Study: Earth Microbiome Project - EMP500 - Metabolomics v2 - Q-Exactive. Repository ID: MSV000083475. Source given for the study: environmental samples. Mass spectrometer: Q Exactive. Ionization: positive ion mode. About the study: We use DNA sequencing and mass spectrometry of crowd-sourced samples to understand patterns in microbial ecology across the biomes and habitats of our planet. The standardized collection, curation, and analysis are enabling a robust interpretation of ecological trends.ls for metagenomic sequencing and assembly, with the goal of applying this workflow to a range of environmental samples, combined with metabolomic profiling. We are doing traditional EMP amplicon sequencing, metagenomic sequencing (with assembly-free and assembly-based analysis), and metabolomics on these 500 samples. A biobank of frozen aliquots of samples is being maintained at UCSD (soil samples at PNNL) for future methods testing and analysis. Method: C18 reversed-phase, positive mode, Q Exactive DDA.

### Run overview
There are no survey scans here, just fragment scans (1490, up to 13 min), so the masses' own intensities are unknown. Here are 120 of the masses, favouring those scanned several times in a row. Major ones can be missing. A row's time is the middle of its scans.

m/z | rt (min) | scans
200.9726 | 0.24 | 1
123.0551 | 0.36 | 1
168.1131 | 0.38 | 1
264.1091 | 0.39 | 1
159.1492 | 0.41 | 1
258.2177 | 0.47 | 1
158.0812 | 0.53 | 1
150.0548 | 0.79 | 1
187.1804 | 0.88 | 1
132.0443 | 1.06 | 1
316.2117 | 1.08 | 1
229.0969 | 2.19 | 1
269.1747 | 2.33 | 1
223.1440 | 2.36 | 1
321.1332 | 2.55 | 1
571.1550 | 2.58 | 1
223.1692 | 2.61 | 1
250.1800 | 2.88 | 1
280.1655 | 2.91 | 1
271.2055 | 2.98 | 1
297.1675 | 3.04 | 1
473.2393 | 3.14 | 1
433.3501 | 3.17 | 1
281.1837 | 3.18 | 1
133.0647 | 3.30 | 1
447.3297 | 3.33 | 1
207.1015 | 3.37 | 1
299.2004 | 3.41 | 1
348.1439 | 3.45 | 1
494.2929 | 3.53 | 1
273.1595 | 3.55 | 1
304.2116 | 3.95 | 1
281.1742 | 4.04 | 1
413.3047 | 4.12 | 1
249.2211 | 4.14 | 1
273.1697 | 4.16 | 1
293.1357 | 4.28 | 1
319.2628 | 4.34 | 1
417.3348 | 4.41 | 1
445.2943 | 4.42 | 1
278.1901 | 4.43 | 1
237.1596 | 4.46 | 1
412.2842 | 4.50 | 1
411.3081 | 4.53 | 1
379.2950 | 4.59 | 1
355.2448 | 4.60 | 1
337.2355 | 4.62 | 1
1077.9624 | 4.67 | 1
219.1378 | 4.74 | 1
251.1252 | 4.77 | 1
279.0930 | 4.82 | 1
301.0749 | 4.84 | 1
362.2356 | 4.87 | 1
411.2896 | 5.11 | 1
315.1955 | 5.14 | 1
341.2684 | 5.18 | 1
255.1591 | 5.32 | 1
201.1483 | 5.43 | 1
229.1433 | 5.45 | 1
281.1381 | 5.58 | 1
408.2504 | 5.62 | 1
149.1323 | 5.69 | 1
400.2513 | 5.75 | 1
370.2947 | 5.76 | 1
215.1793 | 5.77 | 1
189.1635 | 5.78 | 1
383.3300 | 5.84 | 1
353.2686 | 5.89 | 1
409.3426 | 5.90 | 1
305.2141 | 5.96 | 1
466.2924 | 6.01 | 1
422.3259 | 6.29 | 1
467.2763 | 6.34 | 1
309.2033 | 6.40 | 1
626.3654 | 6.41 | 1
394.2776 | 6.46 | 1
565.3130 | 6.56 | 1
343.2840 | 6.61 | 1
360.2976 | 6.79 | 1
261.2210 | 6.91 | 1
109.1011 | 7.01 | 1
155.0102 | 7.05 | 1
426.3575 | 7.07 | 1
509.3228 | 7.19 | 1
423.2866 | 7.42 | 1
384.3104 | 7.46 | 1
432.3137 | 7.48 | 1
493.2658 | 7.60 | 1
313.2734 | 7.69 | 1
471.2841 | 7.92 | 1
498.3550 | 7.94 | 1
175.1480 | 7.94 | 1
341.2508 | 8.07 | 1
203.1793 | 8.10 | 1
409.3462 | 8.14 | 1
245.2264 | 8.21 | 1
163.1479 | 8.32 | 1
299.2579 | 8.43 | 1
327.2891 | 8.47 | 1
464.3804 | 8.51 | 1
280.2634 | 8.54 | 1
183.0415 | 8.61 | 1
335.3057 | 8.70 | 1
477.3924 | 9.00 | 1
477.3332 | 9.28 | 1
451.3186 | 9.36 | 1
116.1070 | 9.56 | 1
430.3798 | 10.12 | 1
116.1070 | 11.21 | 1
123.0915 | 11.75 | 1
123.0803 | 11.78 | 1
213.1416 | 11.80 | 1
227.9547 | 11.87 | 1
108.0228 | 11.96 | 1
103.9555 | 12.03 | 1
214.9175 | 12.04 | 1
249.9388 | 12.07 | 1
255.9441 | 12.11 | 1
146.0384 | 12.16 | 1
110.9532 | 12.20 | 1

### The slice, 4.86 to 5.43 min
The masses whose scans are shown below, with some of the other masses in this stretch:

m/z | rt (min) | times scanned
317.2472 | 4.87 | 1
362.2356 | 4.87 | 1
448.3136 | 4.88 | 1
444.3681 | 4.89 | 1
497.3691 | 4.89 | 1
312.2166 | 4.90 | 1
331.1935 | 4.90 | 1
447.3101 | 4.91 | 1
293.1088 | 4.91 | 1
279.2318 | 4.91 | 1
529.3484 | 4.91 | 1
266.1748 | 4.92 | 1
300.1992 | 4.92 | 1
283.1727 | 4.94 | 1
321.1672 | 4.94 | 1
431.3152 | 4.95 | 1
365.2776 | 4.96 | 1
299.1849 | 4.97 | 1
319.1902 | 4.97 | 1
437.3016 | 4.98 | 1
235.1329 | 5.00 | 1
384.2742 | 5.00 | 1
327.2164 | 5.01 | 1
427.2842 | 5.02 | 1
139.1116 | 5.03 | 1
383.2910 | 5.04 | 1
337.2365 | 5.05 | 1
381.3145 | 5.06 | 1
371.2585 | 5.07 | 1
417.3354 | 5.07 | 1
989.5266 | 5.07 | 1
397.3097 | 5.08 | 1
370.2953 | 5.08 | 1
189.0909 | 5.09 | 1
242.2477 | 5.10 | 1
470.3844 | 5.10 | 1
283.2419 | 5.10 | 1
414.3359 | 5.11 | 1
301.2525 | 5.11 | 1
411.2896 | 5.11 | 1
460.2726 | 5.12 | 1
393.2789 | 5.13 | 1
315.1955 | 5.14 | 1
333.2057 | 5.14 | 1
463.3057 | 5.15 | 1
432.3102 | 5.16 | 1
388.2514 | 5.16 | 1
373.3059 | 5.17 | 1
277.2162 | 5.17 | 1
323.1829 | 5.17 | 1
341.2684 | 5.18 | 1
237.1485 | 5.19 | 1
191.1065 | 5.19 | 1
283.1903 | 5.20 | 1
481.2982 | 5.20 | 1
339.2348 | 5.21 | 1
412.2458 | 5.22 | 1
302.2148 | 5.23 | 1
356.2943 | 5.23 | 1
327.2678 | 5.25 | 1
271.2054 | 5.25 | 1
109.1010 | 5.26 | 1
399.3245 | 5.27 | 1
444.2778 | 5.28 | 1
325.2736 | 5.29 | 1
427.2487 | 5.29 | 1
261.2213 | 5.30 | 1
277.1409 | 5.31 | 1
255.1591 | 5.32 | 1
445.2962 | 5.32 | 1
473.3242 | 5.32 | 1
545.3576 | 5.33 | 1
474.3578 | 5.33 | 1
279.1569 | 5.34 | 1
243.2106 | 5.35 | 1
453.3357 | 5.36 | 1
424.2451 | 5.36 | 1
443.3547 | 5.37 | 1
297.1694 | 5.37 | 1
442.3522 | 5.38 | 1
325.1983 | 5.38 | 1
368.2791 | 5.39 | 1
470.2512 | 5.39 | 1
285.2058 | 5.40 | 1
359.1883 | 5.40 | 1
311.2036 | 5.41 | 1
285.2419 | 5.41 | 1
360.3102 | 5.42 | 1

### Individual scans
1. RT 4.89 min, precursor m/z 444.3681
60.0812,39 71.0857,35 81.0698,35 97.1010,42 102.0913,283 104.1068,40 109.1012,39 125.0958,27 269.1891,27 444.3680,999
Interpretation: Tentative composition C25H50NO5+. (p = 0.52).
Peak formulas, by exact mass: 60.0812 = C3H10N+ | 71.0857 = C5H11+ | 81.0698 = C6H9+ | 97.1010 = C7H13+ | 102.0913 = C5H12NO+ | 104.1068 = C5H14NO+ | 109.1012 = C8H13+ | 125.0958 = C8H13O+ | 444.3680 = C25H50NO5+ (precursor)

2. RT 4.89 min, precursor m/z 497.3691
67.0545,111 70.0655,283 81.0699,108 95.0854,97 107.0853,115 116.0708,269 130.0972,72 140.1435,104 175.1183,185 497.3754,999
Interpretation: Fragments with one fitting formula: 140.1435 C9H18N+, 130.0972 C5H12N3O+, 116.0708 C5H10NO2+, 107.0853 C8H11+, 95.0854 C7H11+, 81.0699 C6H9+, 70.0655 C4H8N+, 67.0545 C5H7+. Commonly read as 70.0655 (proline immonium), though other structures fit. Ranked ion formulas (unconfirmed): C26H49N4O5+ 0.37.

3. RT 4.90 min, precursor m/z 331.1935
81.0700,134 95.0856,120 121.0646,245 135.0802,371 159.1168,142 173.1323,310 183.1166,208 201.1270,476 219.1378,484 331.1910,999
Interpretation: Ranked ion formulas (unconfirmed): C17H31O4S+ 0.61. Top candidate: [M+H]+ of C17H30O4S. Under C17H31O4S+: assigned product ions: 219.1378 C14H19O2+, 201.1270 C14H17O+, 183.1166 C14H15+, 173.1323 C13H17+, 159.1168 C12H15+, 135.0802 C9H11O+, 121.0646 C8H9O+, 95.0856 C7H11+, 81.0700 C6H9+.

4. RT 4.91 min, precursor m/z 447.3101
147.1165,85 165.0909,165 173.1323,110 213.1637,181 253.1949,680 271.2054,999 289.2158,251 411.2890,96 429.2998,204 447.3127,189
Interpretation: The ion is C27H43O5+. (p = 1.00). Class: Steroids and steroid derivatives.
Peak formulas, by exact mass: 147.1165 = C11H15+ | 165.0909 = C10H13O2+ | 173.1323 = C13H17+ | 213.1637 = C16H21+ | 253.1949 = C19H25+ (loss of C8H18O5) | 271.2054 = C19H27O+ (loss of C8H16O4) | 289.2158 = C19H29O2+ (loss of C8H14O3) | 411.2890 = C27H39O3+ (loss of 2 H2O) | 429.2998 = C27H41O4+ (loss of H2O) | 447.3127 = C27H43O5+ (precursor)

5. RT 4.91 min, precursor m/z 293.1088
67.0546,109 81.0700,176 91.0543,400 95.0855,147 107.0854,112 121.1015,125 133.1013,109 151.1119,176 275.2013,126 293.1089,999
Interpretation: Fragments with one fitting formula: 107.0854 C8H11+, 91.0543 C7H7+, 81.0700 C6H9+, 67.0546 C5H7+. Commonly read as 91.0543 (benzyl or tropylium), though other structures fit. Ranked ion formulas (unconfirmed): C15H15F2N2O2+ 0.17.

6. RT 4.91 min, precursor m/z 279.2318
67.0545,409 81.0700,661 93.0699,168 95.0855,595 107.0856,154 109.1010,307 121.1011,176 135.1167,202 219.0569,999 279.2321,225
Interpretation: The ion is C18H31O2+. (p = 1.00).
Peak formulas, by exact mass: 67.0545 = C5H7+ | 81.0700 = C6H9+ (loss of C12H22O2) | 93.0699 = C7H9+ (loss of C11H22O2) | 95.0855 = C7H11+ (loss of C11H20O2) | 107.0856 = C8H11+ (loss of C10H20O2) | 109.1010 = C8H13+ (loss of C10H18O2) | 135.1167 = C10H15+ (loss of C8H16O2) | 279.2321 = C18H31O2+ (precursor)

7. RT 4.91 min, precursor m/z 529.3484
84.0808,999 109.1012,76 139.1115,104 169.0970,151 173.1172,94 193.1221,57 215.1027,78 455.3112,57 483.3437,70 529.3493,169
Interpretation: Ranked ion formulas (unconfirmed): C27H49N2O8+ 0.88. Under C27H49N2O8+: peaks explained: 483.3437 C26H47N2O6+, 455.3112 C24H43N2O6+, 215.1027 C9H15N2O4+, 193.1221 C12H17O2+, 173.1172 C9H17O3+, 169.0970 C8H13N2O2+, 139.1115 C9H15O+, 109.1012 C8H13+, 84.0808 C5H10N+.

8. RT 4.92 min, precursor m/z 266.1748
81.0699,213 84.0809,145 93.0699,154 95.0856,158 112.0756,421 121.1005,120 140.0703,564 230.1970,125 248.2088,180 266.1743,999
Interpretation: The ion is C15H24NO3+. (p = 0.95).
Peak formulas, by exact mass: 81.0699 = C6H9+ (loss of C9H15NO3) | 84.0809 = C5H10N+ (loss of C10H14O3) | 93.0699 = C7H9+ (loss of C8H15NO3) | 95.0856 = C7H11+ (loss of C8H13NO3) | 112.0756 = C6H10NO+ (loss of C9H14O2) | 140.0703 = C7H10NO2+ (loss of C8H14O) | 266.1743 = C15H24NO3+ (precursor)

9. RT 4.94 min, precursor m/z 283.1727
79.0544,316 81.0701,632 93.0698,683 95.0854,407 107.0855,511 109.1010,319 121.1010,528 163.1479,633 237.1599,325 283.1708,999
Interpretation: Fragments with one fitting formula: 163.1479 C12H19+, 109.1010 C8H13+, 107.0855 C8H11+, 95.0854 C7H11+, 93.0698 C7H9+, 81.0701 C6H9+, 79.0544 C6H7+.

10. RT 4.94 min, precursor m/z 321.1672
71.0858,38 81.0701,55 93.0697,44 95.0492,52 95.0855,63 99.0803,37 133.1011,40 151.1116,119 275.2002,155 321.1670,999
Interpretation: Tentative composition C16H26NaO5+. This scan alone may not settle the call. (p = 0.89).
Peak formulas, by exact mass: 71.0858 = C5H11+ | 81.0701 = C6H9+ | 93.0697 = C7H9+ | 95.0492 = C6H7O+ | 95.0855 = C7H11+ | 99.0803 = C6H11O+ | 133.1011 = C10H13+ (loss of C6H13NaO5) | 151.1116 = C10H15O+ (loss of C6H11NaO4) | 321.1670 = C16H26NaO5+ (precursor)

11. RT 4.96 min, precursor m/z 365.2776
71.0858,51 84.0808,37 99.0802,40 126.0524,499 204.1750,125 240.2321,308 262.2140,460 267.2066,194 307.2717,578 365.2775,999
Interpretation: [M+Na]+ of C19H38N2O3; probably Lauramidopropyl betaine, CCCCCCCCCCCC(=O)NCCC[N+](C)(C)CC(=O)[O-] or a near isomer. (p = 0.90). Class: Carboxylic acids and derivatives.
Peak formulas, by exact mass: 71.0858 = C5H11+ | 84.0808 = C5H10N+ | 99.0802 = C6H11O+ | 126.0524 = C4H9NNaO2+ | 240.2321 = C15H30NO+ (loss of C4H8NNaO2) | 262.2140 = C15H29NNaO+ (loss of C4H9NO2) | 267.2066 = C15H27N2O2+ | 307.2717 = C17H36N2NaO+ (loss of C2H2O2) | 365.2775 = C19H38N2NaO3+ (precursor)

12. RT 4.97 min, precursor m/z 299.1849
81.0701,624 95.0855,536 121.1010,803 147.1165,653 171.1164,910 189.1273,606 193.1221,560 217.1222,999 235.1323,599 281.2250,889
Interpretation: C16H27O5+; most likely C16H26O5 as [M+H]+. No structure assigned. (p = 0.84).
Peak formulas, by exact mass: 81.0701 = C6H9+ | 95.0855 = C7H11+ | 147.1165 = C11H15+ (loss of C5H12O5) | 171.1164 = C13H15+ | 189.1273 = C13H17O+ | 193.1221 = C12H17O2+ (loss of C4H10O3) | 217.1222 = C14H17O2+ | 235.1323 = C14H19O3+

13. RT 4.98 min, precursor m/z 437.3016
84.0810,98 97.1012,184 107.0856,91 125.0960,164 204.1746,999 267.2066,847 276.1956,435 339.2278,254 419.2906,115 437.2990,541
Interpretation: Tentative composition C24H41N2O5+. (p = 0.64).
Peak formulas, by exact mass: 84.0810 = C5H10N+ | 97.1012 = C7H13+ | 107.0856 = C8H11+ | 125.0960 = C8H13O+ | 204.1746 = C14H22N+ | 267.2066 = C15H27N2O2+ (loss of C9H14O3) | 276.1956 = C17H26NO2+ (loss of C7H15NO3) | 339.2278 = C18H31N2O4+ (loss of C6H10O) | 419.2906 = C24H39N2O4+ (loss of H2O) | 437.2990 = C24H41N2O5+ (precursor)

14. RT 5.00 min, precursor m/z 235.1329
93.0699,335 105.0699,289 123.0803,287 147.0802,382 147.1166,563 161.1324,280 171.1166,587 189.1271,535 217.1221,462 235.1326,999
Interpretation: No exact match. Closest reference: Terrecyclic Acid, C=C1C(=O)CC2C3CCC(C(=O)O)C12CC3(C)C ([M+H]+ 249.1485), shifted by -14.0157 (-CH2). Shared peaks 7, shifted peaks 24. Formula C14H18O3, [M+H]+. Suggests one CH2 fewer (demethylated form or lower homolog). The scaffold is a hypothesis.
Peak formulas, by exact mass: 93.0699 = C7H9+ (loss of C7H10O3) | 105.0699 = C8H9+ (loss of C6H10O3) | 123.0803 = C8H11O+ (loss of C6H8O2) | 147.0802 = C10H11O+ (loss of C4H8O2) | 147.1166 = C11H15+ (loss of C3H4O3) | 161.1324 = C12H17+ (loss of C2H2O3) | 171.1166 = C13H15+ (loss of CH2O2 + H2O) | 189.1271 = C13H17O+ (loss of CH2O2) | 217.1221 = C14H17O2+ (loss of H2O) | 235.1326 = C14H19O3+ (precursor)

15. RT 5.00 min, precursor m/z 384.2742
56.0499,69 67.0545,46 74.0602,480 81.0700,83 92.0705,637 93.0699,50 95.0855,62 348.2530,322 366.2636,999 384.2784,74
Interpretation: The ion is C21H38NO5+. (p = 0.98).
Peak formulas, by exact mass: 56.0499 = C3H6N+ | 67.0545 = C5H7+ | 74.0602 = C3H8NO+ | 81.0700 = C6H9+ | 92.0705 = C3H10NO2+ | 93.0699 = C7H9+ | 95.0855 = C7H11+ | 348.2530 = C21H34NO3+ (loss of 2 H2O) | 366.2636 = C21H36NO4+ (loss of H2O) | 384.2784 = C21H38NO5+ (precursor)

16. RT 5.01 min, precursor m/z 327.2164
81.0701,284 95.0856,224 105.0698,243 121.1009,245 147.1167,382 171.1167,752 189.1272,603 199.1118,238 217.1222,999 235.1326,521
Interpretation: The ion is C18H31O5+. This scan alone may not settle the call. (p = 0.97).
Peak formulas, by exact mass: 81.0701 = C6H9+ | 95.0856 = C7H11+ | 105.0698 = C8H9+ | 147.1167 = C11H15+ (loss of C7H16O5) | 171.1167 = C13H15+

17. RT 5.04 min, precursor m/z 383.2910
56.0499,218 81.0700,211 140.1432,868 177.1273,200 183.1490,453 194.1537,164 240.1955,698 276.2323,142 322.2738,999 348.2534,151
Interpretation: Losses from the precursor: H2O + NH3 to 348.2534. Fragments with one fitting formula: 140.1432 C9H18N+, 81.0700 C6H9+, 56.0499 C3H6N+. Ranked ion formulas (unconfirmed): C21H39N2O4+ 0.29.

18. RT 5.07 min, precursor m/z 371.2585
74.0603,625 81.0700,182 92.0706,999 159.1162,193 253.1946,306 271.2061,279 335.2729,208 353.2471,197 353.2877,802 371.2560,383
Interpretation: The ion is C24H35O3+. This scan alone may not settle the call. Much of the strong signal is not assigned to this ion.

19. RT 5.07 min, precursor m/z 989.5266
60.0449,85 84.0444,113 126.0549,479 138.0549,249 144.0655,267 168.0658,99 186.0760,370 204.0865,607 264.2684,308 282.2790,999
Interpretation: Tentative composition C44H81N2O22+. (p = 0.76).
Peak formulas, by exact mass: 60.0449 = C2H6NO+ | 84.0444 = C4H6NO+ | 126.0549 = C6H8NO2+ | 138.0549 = C7H8NO2+ | 144.0655 = C6H10NO3+ | 168.0658 = C8H10NO3+ | 186.0760 = C8H12NO4+ | 204.0865 = C8H14NO5+ | 264.2684 = C18H34N+ | 282.2790 = C18H36NO+

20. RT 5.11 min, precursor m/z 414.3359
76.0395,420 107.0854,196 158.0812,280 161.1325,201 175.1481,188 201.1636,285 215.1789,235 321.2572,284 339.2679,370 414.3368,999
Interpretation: Tentative composition C27H44NO2+. (p = 0.69). Class: Steroids and steroid derivatives.
Peak formulas, by exact mass: 76.0395 = C2H6NO2+ | 107.0854 = C8H11+ | 161.1325 = C12H17+ | 175.1481 = C13H19+ | 201.1636 = C15H21+ | 215.1789 = C16H23+ (loss of C11H21NO2) | 321.2572 = C24H33+ | 339.2679 = C24H35O+ (loss of C3H9NO) | 414.3368 = C27H44NO2+ (precursor)

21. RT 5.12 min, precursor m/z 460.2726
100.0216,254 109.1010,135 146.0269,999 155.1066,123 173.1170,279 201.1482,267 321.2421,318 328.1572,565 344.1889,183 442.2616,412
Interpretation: C23H42NO6S+; most likely C23H41NO6S as [M+H]+. No structure assigned. (p = 0.81).
Peak formulas, by exact mass: 100.0216 = C4H6NS+ | 109.1010 = C8H13+ | 146.0269 = C5H8NO2S+ | 155.1066 = C9H15O2+ | 173.1170 = C9H17O3+ | 201.1482 = C11H21O3+ | 321.2421 = C20H33O3+ (loss of C3H9NO3S) | 328.1572 = C16H26NO4S+ (loss of C7H16O2) | 344.1889 = C17H30NO4S+ (loss of C6H12O2) | 442.2616 = C23H40NO5S+ (loss of H2O)

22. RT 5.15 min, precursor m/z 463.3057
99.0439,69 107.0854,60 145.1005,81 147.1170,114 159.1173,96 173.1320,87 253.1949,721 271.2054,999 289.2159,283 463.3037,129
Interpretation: C27H43O6+; most likely C27H42O6 as [M+H]+. No structure assigned. (p = 0.83).
Peak formulas, by exact mass: 99.0439 = C5H7O2+ | 107.0854 = C8H11+ | 145.1005 = C11H13+ | 147.1170 = C11H15+ | 159.1173 = C12H15+ | 173.1320 = C13H17+ | 253.1949 = C19H25+ | 271.2054 = C19H27O+ (loss of C8H16O5) | 289.2159 = C19H29O2+ (loss of C8H14O4) | 463.3037 = C27H43O6+ (precursor)

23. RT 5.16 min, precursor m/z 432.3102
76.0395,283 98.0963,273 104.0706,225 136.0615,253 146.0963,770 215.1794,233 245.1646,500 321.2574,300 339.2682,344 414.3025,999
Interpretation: The ion is C26H42NO4+. (p = 1.00). Class: Steroids and steroid derivatives.
Peak formulas, by exact mass: 76.0395 = C2H6NO2+ | 98.0963 = C6H12N+ | 104.0706 = C4H10NO2+ | 146.0963 = C10H12N+ | 215.1794 = C16H23+ | 321.2574 = C24H33+ | 339.2682 = C24H35O+ (loss of C2H7NO3)

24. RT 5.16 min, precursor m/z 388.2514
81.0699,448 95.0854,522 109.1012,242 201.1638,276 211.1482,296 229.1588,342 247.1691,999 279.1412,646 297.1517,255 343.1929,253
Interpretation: The ion is C20H38NO4S+. (p = 0.97). Class: Fatty Acyls. This scan alone may not settle the call.
Peak formulas, by exact mass: 81.0699 = C6H9+ | 95.0854 = C7H11+ | 109.1012 = C8H13+ | 201.1638 = C15H21+ | 211.1482 = C16H19+ | 343.1929 = C18H31O4S+ (loss of C2H7N)

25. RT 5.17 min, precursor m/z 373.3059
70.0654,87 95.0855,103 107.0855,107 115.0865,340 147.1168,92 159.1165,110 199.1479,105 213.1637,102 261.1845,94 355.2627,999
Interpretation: C20H41N2O4+; most likely C20H40N2O4 as [M+H]+. No structure assigned. Much of the strong signal is not assigned to this ion.

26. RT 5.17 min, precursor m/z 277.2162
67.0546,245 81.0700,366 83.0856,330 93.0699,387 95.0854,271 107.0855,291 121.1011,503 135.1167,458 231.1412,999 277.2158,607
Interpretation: The ion is C18H29O2+. (p = 1.00). Class: Fatty Acyls.
Peak formulas, by exact mass: 67.0546 = C5H7+ | 81.0700 = C6H9+ (loss of C12H20O2) | 83.0856 = C6H11+ (loss of C12H18O2) | 93.0699 = C7H9+ (loss of C11H20O2) | 95.0854 = C7H11+ (loss of C11H18O2) | 107.0855 = C8H11+ (loss of C10H18O2) | 135.1167 = C10H15+ (loss of C8H14O2) | 277.2158 = C18H29O2+ (precursor)

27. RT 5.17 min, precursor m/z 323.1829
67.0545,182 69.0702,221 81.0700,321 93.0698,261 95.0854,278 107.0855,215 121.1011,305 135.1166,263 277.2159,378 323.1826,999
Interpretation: Tentative composition C16H28NaO5+. This scan alone may not settle the call. (p = 0.66).
Peak formulas, by exact mass: 67.0545 = C5H7+ | 69.0702 = C5H9+ | 81.0700 = C6H9+ | 93.0698 = C7H9+ | 95.0854 = C7H11+ | 107.0855 = C8H11+ | 135.1166 = C10H15+ (loss of C6H13NaO5) | 323.1826 = C16H28NaO5+ (precursor)

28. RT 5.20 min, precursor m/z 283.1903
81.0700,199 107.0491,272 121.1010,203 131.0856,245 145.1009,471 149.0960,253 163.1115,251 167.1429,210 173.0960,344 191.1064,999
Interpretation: C16H27O4+; most likely C16H26O4 as [M+H]+. No structure assigned. (p = 0.85).
Peak formulas, by exact mass: 81.0700 = C6H9+ | 107.0491 = C7H7O+ (loss of C9H20O3) | 131.0856 = C10H11+ | 145.1009 = C11H13+ | 149.0960 = C10H13O+ (loss of C6H14O3) | 163.1115 = C11H15O+ (loss of C5H12O3) | 167.1429 = C11H19O+ (loss of C5H8O3)

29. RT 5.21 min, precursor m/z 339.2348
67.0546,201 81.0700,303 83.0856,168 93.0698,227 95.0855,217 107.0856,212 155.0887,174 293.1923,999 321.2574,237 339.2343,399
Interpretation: Losses from the precursor: C2H6O to 293.1923. Ranked ion formulas (unconfirmed): C20H35O2S+ 0.86. Under C20H35O2S+: peaks explained: 293.1923 C18H29OS+, 155.0887 C9H15S+, 107.0856 C8H11+, 95.0855 C7H11+, 93.0698 C7H9+, 83.0856 C6H11+, 81.0700 C6H9+, 67.0546 C5H7+.

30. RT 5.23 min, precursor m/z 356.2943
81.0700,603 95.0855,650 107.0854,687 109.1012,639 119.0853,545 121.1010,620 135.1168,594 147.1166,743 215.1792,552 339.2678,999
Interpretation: C24H38NO+; most likely C24H41NO3 as [M+H-2H2O]+. No structure assigned. (p = 0.78). Class: Steroids and steroid derivatives.
Chance of each structure: CC(CCC(N)=O)C1CCC2C3CC(O)C4CC(O)CCC4(C)C3CCC12C as [M+H-2H2O]+ (in silico), p=8% | CC(CCC(N)=O)C1CCC2C3C(O)CC4CC(O)CCC4(C)C3CCC12C as [M+H-2H2O]+, p=4% | CC(CCC(N)=O)C1CCC2C3CC=C4CC(O)CCC4(C)C3CCC12C as [M+H-H2O]+, p=3% | not listed, p=85%
Peak formulas, by exact mass: 81.0700 = C6H9+ | 95.0855 = C7H11+ | 107.0854 = C8H11+ | 109.1012 = C8H13+ | 119.0853 = C9H11+ | 135.1168 = C10H15+ | 147.1166 = C11H15+ | 215.1792 = C16H23+ (loss of C8H15NO) | 339.2678 = C24H35O+ (loss of NH3)

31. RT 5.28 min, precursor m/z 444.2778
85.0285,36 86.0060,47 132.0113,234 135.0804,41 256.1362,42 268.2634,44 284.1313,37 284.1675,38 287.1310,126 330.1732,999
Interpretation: Ranked ion formulas (unconfirmed): C23H42NO5S+ 0.89. Under C23H42NO5S+: peaks explained: 330.1732 C16H28NO4S+, 287.1310 C14H23O4S+, 268.2634 C17H34NO+, 256.1362 C13H22NO2S+, 135.0804 C9H11O+, 132.0113 C4H6NO2S+, 86.0060 C3H4NS+.

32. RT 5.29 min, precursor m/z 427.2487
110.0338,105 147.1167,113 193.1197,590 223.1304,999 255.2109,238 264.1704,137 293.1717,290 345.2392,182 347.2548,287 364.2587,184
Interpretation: Tentative composition C26H35O5+. This scan alone may not settle the call. Much of the strong signal is not assigned to this ion.

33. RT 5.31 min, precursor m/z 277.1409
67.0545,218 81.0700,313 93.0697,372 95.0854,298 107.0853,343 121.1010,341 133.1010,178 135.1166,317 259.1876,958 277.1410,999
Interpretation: C14H22NaO4+; most likely C14H22O4 as [M+Na]+. No structure assigned. (p = 0.86).
Peak formulas, by exact mass: 67.0545 = C5H7+ | 81.0700 = C6H9+ (loss of C8H13NaO4) | 93.0697 = C7H9+ (loss of C7H13NaO4) | 95.0854 = C7H11+ (loss of C7H11NaO4) | 107.0853 = C8H11+ (loss of C6H11NaO4) | 133.1010 = C10H13+ (loss of C4H9NaO4) | 135.1166 = C10H15+ (loss of C4H7NaO4) | 277.1410 = C14H22NaO4+ (precursor)

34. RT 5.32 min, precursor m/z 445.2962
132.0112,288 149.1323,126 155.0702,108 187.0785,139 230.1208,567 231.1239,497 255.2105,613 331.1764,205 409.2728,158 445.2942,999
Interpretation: Tentative composition C27H41O5+. This scan alone may not settle the call.

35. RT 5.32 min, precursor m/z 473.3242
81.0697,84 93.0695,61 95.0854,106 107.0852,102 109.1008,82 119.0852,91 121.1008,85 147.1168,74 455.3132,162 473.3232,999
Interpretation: Tentative composition C29H45O5+. This scan alone may not settle the call. (p = 0.72).
Peak formulas, by exact mass: 81.0697 = C6H9+ | 93.0695 = C7H9+ | 95.0854 = C7H11+ | 107.0852 = C8H11+ | 109.1008 = C8H13+ | 119.0852 = C9H11+ | 147.1168 = C11H15+ | 473.3232 = C29H45O5+ (precursor)

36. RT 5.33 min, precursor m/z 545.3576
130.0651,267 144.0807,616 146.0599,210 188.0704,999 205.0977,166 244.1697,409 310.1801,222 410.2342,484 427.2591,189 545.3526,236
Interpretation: Tentative composition C31H49N2O6+. (p = 0.65).
Peak formulas, by exact mass: 130.0651 = C9H8N+ | 144.0807 = C10H10N+ | 146.0599 = C9H8NO+ | 188.0704 = C11H10NO2+ | 205.0977 = C11H13N2O2+ | 244.1697 = C16H22NO+ | 310.1801 = C20H24NO2+ | 427.2591 = C25H35N2O4+ (loss of C6H14O2) | 545.3526 = C31H49N2O6+ (precursor)

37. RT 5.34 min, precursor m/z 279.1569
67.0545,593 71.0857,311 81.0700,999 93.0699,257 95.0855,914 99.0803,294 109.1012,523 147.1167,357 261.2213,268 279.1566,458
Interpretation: Tentative composition C14H24NaO4+. This ion alone may not settle the call. (p = 0.89).
Peak formulas, by exact mass: 67.0545 = C5H7+ | 71.0857 = C5H11+ | 81.0700 = C6H9+ (loss of C8H15NaO4) | 93.0699 = C7H9+ (loss of C7H15NaO4) | 95.0855 = C7H11+ (loss of C7H13NaO4) | 99.0803 = C6H11O+ (loss of C8H13NaO3) | 109.1012 = C8H13+ (loss of C6H11NaO4) | 147.1167 = C11H15+ | 279.1566 = C14H24NaO4+ (precursor)

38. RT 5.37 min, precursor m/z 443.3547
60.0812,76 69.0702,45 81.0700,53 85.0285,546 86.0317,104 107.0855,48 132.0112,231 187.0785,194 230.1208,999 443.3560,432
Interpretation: Tentative composition C25H48NO5+. The selected precursor is its M+1 isotope peak.

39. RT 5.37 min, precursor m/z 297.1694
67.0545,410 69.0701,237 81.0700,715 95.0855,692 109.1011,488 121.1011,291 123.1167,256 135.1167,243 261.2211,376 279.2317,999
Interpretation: The ion is C16H25O5+. This ion alone may not settle the call. (p = 0.98).
Peak formulas, by exact mass: 67.0545 = C5H7+ | 69.0701 = C5H9+ | 81.0700 = C6H9+ | 95.0855 = C7H11+ | 109.1011 = C8H13+ (loss of C8H12O5) | 123.1167 = C9H15+ (loss of C7H10O5) | 135.1167 = C10H15+ (loss of C6H10O5)

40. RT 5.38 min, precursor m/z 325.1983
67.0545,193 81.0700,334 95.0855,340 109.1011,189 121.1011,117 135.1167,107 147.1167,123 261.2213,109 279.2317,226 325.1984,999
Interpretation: Fragments with one fitting formula: 147.1167 C11H15+, 135.1167 C10H15+, 109.1011 C8H13+, 95.0855 C7H11+, 81.0700 C6H9+, 67.0545 C5H7+.

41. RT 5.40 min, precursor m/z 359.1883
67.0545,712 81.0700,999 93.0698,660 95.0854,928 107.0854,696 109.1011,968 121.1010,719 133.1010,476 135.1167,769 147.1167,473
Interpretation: Fragments with one fitting formula: 147.1167 C11H15+, 135.1167 C10H15+, 133.1010 C10H13+, 109.1011 C8H13+, 107.0854 C8H11+, 95.0854 C7H11+, 93.0698 C7H9+, 81.0700 C6H9+, 67.0545 C5H7+. Ranked ion formulas (unconfirmed): C21H28ClN2O+ 0.20.

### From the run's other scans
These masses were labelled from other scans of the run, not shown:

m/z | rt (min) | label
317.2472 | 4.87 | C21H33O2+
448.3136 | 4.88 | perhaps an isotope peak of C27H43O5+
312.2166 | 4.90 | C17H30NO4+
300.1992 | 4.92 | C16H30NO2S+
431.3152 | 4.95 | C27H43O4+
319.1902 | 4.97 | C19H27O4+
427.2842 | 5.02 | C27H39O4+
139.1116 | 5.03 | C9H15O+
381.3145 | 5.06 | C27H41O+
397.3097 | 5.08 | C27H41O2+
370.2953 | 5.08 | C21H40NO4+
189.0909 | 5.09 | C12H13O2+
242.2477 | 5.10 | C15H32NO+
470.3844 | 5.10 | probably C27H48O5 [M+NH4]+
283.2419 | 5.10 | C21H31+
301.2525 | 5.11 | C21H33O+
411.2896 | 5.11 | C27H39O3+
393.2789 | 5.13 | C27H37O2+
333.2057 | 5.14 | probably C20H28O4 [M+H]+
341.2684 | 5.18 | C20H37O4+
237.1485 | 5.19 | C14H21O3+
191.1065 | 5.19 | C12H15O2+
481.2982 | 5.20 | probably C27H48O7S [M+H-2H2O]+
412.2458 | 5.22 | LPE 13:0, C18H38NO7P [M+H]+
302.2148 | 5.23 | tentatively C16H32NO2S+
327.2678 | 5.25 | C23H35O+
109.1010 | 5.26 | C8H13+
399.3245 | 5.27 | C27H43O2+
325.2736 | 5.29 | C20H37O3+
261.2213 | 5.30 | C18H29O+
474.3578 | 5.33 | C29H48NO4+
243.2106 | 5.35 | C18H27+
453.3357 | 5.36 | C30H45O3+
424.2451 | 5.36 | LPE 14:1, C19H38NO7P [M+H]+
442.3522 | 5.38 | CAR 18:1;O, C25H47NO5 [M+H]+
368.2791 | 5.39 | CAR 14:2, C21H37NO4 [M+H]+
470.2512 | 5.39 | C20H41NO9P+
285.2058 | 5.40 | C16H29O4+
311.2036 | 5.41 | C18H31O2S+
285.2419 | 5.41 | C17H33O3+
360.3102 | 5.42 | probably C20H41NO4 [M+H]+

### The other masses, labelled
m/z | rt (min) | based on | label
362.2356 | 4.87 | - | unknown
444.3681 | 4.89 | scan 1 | tentatively C25H50NO5+
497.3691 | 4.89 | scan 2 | unknown
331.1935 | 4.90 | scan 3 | unknown
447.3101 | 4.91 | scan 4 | C27H43O5+
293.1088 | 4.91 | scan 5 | unknown
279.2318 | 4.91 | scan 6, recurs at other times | C18H31O2+ (perhaps background, or a peak's tail)
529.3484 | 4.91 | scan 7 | unknown
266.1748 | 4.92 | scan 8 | C15H24NO3+
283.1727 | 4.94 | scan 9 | unknown
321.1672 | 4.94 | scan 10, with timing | probably [M+Na]+ of the molecule that gives 299.1849 (C16H26O5)
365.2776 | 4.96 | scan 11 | likely Lauramidopropyl betaine or an isomer, C19H38N2O3 [M+Na]+, usually a lab contaminant
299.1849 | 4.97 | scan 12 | probably C16H26O5 [M+H]+
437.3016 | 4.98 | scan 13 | tentatively C24H41N2O5+
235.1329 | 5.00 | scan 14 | probably C14H18O3 [M+H]+
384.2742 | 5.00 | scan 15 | C21H38NO5+
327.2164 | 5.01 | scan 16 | probably C18H31O5+
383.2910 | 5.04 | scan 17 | unknown
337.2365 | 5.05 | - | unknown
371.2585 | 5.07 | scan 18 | probably C24H35O3+ (the spectrum may be mixed)
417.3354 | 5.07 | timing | probably [M+H-2H2O]+ of the molecule that gives 470.3844 (C27H48O5)
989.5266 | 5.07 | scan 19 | tentatively C44H81N2O22+
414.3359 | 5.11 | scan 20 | tentatively C27H44NO2+
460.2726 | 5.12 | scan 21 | probably C23H41NO6S [M+H]+
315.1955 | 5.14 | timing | probably [M+H-H2O]+ of the molecule that gives 333.2057 (C20H28O4)
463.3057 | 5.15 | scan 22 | probably C27H42O6 [M+H]+
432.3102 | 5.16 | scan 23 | C26H42NO4+
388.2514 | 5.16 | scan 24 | probably C20H38NO4S+
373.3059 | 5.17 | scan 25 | probably C20H40N2O4 [M+H]+ (the spectrum may be mixed)
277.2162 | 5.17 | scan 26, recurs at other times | C18H29O2+ (perhaps background, or a peak's tail)
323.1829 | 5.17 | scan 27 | tentatively C16H28NaO5+
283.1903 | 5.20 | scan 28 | probably C16H26O4 [M+H]+
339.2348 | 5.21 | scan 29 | unknown
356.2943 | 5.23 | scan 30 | probably C24H41NO3 [M+H-2H2O]+
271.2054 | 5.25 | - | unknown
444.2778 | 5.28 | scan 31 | unknown
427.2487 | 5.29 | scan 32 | tentatively C26H35O5+ (the spectrum may be mixed)
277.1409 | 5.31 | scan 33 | probably C14H22O4 [M+Na]+
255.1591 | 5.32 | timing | probably [M+H]+ of the molecule that gives 277.1409 (C14H22O4)
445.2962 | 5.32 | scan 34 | tentatively C27H41O5+
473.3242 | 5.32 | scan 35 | tentatively C29H45O5+
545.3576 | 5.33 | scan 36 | tentatively C31H49N2O6+
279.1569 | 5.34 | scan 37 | tentatively C14H24NaO4+
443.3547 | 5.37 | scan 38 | perhaps an isotope peak of C25H48NO5+
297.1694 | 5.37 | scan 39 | probably C16H25O5+
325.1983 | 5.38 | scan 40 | unknown
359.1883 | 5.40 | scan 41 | unknown

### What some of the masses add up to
- At 4.97 min, 2 masses probably come from one molecule, C16H26O5: 299.1849 [M+H]+ and 321.1672 [M+Na]+.
- At 5.10 min, 2 masses probably come from one molecule, C27H48O5: 470.3844 [M+NH4]+ and 417.3354 [M+H-2H2O]+.
- At 5.14 min, 2 masses probably come from one molecule, C20H28O4: 333.2057 [M+H]+ and 315.1955 [M+H-H2O]+.
- At 5.31 min, 2 masses probably come from one molecule, C14H22O4: 277.1409 [M+Na]+ and 255.1591 [M+H]+.